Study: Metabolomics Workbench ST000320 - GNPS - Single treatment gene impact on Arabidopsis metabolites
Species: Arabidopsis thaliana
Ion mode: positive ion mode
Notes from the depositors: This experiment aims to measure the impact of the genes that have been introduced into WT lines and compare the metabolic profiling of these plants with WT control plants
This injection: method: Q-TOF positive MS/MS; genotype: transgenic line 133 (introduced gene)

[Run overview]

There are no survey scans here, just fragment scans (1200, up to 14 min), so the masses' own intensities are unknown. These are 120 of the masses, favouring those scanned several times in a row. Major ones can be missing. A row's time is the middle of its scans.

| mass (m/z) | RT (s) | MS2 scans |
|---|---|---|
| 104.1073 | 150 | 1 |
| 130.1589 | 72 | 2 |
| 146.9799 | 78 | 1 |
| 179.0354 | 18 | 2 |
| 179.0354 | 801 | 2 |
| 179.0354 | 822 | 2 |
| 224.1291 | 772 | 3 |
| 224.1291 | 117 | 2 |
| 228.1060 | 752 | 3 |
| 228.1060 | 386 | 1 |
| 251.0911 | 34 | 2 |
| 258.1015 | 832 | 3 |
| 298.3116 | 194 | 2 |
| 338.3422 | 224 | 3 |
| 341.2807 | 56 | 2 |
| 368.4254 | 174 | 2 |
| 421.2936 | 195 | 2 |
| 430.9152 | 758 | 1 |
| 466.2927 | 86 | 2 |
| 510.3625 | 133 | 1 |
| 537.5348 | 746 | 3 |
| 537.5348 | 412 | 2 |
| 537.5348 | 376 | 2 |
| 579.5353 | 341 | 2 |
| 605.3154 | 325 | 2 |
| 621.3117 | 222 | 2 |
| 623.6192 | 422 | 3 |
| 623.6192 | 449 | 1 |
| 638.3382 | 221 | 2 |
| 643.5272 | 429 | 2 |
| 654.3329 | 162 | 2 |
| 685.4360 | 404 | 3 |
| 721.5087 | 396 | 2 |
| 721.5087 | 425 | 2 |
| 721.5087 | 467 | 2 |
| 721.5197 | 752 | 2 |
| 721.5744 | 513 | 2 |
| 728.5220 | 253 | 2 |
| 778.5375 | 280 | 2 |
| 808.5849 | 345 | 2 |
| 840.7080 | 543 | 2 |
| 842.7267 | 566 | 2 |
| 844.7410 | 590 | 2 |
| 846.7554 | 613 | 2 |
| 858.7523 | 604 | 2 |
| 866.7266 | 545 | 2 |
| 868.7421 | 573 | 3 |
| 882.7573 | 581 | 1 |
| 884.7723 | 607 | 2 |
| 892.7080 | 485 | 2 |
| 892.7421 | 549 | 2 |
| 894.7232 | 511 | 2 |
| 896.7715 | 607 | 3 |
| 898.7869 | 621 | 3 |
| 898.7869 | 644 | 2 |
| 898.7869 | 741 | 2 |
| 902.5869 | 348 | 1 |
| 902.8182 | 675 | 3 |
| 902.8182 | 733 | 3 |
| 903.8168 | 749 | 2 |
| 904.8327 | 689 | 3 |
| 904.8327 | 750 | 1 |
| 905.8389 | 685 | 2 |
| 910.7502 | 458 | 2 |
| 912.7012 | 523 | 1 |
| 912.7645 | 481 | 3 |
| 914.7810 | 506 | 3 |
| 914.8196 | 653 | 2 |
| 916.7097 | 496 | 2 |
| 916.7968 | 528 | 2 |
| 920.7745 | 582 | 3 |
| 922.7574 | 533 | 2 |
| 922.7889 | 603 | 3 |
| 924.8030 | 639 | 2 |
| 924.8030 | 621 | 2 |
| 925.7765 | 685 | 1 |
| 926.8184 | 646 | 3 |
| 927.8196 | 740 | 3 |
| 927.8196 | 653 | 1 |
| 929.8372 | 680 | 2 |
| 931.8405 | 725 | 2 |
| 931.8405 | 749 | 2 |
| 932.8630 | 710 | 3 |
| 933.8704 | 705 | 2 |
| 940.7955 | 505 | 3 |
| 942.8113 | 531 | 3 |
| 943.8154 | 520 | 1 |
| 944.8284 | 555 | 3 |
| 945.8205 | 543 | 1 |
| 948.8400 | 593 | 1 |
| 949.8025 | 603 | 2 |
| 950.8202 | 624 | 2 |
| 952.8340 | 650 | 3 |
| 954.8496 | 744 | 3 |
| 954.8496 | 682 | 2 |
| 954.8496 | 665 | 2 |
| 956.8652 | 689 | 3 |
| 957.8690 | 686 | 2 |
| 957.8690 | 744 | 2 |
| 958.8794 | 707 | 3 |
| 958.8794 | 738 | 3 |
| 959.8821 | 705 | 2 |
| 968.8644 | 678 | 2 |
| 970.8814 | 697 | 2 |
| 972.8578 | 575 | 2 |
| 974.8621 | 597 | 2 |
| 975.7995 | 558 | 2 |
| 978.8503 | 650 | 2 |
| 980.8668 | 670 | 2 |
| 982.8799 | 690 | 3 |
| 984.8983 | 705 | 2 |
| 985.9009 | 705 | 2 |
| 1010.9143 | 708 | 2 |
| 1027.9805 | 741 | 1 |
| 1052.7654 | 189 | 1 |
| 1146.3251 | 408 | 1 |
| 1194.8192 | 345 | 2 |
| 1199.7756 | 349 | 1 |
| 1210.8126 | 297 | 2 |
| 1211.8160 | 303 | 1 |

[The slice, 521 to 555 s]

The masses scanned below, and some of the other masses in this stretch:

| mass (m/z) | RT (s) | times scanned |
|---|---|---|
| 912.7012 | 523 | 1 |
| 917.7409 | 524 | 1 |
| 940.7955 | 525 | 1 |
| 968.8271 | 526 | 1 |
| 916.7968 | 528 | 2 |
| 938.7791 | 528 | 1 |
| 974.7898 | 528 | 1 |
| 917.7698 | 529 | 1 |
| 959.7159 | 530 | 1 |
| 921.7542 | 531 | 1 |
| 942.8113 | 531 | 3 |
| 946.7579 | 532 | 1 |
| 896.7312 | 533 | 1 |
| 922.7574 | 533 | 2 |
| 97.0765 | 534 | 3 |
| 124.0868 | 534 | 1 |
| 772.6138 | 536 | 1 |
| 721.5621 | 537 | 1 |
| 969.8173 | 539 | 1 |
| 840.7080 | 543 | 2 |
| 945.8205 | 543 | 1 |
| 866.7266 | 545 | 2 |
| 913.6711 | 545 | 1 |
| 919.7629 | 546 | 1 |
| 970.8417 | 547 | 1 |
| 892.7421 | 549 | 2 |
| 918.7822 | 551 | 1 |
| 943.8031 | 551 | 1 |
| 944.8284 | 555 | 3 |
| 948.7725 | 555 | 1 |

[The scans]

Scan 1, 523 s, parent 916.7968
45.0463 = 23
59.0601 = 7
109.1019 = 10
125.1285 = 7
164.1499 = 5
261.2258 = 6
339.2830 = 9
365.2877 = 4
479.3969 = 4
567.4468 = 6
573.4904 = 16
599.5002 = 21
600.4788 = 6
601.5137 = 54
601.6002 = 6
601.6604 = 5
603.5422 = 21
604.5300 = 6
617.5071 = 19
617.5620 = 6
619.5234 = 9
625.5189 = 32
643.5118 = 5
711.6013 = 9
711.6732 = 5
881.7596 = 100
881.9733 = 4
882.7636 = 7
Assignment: Ion formula probably C57H106NO7+.

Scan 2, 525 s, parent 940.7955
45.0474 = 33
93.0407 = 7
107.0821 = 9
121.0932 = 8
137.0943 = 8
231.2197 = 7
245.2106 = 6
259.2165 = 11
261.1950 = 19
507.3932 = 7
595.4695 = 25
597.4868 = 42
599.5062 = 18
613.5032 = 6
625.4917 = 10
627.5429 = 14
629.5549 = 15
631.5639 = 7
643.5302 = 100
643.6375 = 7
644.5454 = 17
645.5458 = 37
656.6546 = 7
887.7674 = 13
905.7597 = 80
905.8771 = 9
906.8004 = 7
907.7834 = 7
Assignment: Ion formula probably C59H106NO7+.
Ranked candidates for C59H102O7 [M+NH4]+: CCCCCC=CCC=CCCCCCCCC(=O)OCC(CO)(COC(=O)CCCCCCCC=CCC=CCCCCC)COC(=O)CCCCCCCC=CCC=CCCCCC (15%); something else (85%)
Fragment ions: 905.7597 C59H101O6+ (loss of H2O + NH3); 887.7674 C56H103O7+ (loss of C3H3N); 656.6546 C41H86NO4+; 645.5458 C41H73O5+; 644.5454 C37H74NO7+; 643.6375 C44H83O2+; 643.5302 C41H71O5+; 631.5639 C41H75O4+; 625.4917 C36H67NO7+•; 613.5032 C36H69O7+; 597.4868 C39H65O4+; 595.4695 C39H63O4+; 245.2106 C14H29O3+

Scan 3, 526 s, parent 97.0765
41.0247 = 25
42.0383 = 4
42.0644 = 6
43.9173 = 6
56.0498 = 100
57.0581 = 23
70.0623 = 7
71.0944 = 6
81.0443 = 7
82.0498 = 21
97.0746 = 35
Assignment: The ion is C5H9N2+. A better scan would help confirm this.
Fragment ions: 81.0443 C4H5N2+ (loss of CH4); 56.0498 C3H6N+ (loss of C2H3N)

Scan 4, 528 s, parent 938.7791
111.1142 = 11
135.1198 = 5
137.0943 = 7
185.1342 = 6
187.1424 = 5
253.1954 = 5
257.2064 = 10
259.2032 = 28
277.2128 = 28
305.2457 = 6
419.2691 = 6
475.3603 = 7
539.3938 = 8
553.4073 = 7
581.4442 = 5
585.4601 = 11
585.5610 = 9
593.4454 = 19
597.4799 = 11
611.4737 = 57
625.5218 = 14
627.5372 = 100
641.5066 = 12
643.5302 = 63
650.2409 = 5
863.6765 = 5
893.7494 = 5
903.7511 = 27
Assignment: The ion is C59H104NO7+. A better scan would help confirm this.

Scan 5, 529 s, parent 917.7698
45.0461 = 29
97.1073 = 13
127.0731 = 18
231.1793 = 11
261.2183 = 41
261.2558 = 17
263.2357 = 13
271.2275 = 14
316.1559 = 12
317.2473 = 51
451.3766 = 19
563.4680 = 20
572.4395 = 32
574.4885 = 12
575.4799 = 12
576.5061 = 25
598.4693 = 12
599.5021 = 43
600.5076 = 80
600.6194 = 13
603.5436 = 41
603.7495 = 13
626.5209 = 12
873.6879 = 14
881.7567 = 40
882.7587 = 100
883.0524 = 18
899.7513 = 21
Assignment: Ion formula probably C52H106N2O8P+.

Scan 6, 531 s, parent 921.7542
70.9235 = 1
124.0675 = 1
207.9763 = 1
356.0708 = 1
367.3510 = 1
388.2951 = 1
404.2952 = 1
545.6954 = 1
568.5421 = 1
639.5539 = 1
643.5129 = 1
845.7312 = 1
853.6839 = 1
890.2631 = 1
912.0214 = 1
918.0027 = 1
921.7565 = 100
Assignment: Ion formula probably C59H101O7+. This ion alone may not settle the call.

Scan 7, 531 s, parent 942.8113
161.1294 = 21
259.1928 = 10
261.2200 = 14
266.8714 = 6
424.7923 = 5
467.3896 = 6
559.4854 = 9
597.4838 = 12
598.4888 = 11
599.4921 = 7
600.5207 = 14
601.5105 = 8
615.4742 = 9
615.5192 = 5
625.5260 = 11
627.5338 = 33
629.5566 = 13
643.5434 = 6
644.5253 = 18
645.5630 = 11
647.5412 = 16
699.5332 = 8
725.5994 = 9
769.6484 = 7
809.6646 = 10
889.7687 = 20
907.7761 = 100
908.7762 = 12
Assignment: Ion formula probably C59H108NO7+.
Fragment ions: 907.7761 C59H103O6+ (loss of H2O + NH3); 889.7687 C55H103NO7+•; 645.5630 C38H77O7+; 644.5253 C40H70NO5+; 627.5338 C41H71O4+; 615.5192 C36H71O7+; 600.5207 C35H70NO6+; 597.4838 C39H65O4+; 261.2200 C18H29O+

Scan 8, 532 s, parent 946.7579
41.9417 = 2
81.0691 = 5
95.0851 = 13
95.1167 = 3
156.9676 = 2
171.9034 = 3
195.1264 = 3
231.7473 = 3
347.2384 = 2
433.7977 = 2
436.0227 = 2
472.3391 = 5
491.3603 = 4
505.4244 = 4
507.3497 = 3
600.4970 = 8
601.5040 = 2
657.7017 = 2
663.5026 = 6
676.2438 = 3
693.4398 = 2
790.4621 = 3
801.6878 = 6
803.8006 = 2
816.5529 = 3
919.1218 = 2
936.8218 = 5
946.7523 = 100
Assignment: Fragments with one fitting formula: 95.0851 C7H11+, 81.0691 C6H9+. No formula scored well. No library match.

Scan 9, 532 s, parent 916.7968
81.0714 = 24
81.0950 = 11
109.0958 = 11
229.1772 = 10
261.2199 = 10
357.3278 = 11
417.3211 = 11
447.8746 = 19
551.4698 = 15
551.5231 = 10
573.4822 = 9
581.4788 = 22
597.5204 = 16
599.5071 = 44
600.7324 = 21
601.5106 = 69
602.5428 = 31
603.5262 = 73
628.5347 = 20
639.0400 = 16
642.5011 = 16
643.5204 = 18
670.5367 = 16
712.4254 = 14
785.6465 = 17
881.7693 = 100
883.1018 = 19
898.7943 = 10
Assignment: Ion formula probably C57H106NO7+. A better scan would help confirm this.

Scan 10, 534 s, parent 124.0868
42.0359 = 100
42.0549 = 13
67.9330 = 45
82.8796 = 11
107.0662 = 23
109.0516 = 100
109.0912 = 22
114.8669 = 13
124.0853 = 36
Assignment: Ion formula probably C6H10N3+. A better scan would help confirm this. Some main peaks are unassigned, so the spectrum may be mixed.

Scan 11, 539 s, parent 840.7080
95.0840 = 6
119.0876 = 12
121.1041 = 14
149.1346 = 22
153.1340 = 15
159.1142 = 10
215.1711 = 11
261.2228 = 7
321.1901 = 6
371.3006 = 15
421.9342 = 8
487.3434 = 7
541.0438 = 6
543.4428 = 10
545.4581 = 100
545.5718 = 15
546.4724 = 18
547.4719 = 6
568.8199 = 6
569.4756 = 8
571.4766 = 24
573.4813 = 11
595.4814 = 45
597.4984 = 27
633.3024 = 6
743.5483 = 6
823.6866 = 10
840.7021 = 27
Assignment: The ion is C53H94NO6+.

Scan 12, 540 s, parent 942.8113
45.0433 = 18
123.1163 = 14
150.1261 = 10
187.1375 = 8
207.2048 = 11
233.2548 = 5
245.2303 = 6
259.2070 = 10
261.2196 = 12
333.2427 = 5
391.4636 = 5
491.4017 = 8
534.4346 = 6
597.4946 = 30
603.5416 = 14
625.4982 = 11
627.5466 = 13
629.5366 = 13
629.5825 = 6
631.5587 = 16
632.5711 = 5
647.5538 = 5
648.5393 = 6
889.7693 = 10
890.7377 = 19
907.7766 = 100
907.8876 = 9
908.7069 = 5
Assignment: Ion formula probably C59H108NO7+.
Fragment ions: 907.7766 C59H103O6+ (loss of H2O + NH3); 889.7693 C55H103NO7+•; 629.5825 C42H77O3+; 534.4346 C29H60NO7+; 333.2427 C21H33O3+; 261.2196 C18H29O+; 123.1163 C9H15+

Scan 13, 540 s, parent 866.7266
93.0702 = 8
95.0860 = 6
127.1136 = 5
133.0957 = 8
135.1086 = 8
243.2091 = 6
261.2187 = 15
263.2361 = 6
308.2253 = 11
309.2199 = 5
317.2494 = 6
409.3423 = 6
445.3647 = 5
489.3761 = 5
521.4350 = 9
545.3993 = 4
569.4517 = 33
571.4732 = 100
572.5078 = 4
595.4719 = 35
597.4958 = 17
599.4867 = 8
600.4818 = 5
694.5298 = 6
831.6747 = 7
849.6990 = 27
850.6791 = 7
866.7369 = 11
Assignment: [M+NH4]+ of TG 52:7, C55H92O6 (rule-based lipid annotation). Sum composition; the individual chains are not resolved.
Fragment ions: 595.4719 C39H63O4+; 571.4732 C37H63O4+; 521.4350 C36H57O2+; 445.3647 C29H49O3+; 309.2199 C22H29O+; 263.2361 C18H31O+; 243.2091 C18H27+; 95.0860 C7H11+; 93.0702 C7H9+

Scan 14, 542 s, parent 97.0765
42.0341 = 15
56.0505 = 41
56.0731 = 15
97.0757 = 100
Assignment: The ion is C5H9N2+. A better scan would help confirm this.

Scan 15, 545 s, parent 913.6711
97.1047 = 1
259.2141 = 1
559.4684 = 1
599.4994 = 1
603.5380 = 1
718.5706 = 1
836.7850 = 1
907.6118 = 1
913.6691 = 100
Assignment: The ion is C57H94KO6+. This ion alone may not settle the call.

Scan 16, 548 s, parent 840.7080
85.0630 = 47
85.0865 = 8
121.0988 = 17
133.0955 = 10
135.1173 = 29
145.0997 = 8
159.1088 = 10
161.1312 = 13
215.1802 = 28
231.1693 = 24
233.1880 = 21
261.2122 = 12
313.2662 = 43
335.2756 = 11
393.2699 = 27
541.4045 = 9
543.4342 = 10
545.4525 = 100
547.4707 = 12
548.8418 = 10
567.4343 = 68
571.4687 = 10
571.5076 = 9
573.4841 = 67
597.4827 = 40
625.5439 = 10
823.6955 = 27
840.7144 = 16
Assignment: The ion is C53H94NO6+.

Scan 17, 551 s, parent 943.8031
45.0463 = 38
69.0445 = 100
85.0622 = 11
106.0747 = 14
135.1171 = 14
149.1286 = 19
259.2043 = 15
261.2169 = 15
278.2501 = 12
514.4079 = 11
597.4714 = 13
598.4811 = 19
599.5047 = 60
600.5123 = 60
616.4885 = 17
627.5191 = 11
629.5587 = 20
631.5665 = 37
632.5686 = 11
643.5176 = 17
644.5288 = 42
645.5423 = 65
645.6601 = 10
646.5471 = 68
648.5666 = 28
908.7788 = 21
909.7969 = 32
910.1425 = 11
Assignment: Fragments with one fitting formula: 135.1171 C10H15+, 69.0445 C3H5N2+. No formula scored well. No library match.

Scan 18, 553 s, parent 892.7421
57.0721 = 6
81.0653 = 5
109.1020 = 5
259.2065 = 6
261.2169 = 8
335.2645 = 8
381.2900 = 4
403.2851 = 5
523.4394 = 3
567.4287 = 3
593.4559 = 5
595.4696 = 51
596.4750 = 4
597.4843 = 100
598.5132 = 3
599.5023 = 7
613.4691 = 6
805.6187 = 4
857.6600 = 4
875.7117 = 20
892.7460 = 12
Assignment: Level 3: TG 54:8 | C57H94O6 | [M+NH4]+. Only the total of carbons and double bonds is known.
Fragment ions: 892.7460 C57H98NO6+ precursor; 875.7117 C57H95O6+ (loss of NH3); 599.5023 C39H67O4+; 597.4843 C39H65O4+; 595.4696 C39H63O4+; 593.4559 C39H61O4+; 403.2851 C25H39O4+

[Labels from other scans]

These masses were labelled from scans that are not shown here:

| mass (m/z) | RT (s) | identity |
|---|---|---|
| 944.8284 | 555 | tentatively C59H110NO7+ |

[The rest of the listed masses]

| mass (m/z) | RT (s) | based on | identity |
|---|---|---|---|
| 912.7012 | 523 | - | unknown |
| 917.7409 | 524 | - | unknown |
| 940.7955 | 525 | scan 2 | tentatively C59H106NO7+ |
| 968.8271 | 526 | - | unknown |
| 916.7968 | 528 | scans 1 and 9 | tentatively C57H106NO7+ |
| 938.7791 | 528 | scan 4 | probably C59H104NO7+ |
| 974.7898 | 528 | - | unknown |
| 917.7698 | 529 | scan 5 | tentatively C52H106N2O8P+ |
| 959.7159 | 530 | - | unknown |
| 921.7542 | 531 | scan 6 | tentatively C59H101O7+ |
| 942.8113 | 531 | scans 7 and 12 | tentatively C59H108NO7+ |
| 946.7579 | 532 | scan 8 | unknown |
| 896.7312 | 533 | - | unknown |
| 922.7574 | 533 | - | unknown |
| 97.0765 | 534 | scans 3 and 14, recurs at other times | probably C5H9N2+ (perhaps background, or a peak's tail) |
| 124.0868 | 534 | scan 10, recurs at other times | tentatively C6H10N3+ (the spectrum may be mixed) (perhaps background, or a peak's tail) |
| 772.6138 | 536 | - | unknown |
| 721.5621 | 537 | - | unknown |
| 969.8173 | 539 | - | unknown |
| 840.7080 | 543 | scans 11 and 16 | probably C53H94NO6+ |
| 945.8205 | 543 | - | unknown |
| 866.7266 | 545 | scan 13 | TG 52:7, C55H92O6 [M+NH4]+ |
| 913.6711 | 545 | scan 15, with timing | probably [M+K]+ of the molecule that gives 892.7421 (TG 54:8) |
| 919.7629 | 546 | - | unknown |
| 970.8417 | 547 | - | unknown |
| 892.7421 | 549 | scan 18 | TG 54:8, C57H94O6 [M+NH4]+ |
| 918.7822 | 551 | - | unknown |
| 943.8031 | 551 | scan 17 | unknown |
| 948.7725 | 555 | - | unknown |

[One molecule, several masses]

- At 549 s, 2 masses probably come from one molecule, TG 54:8 (C57H94O6): 892.7421 [M+NH4]+ and 913.6711 [M+K]+.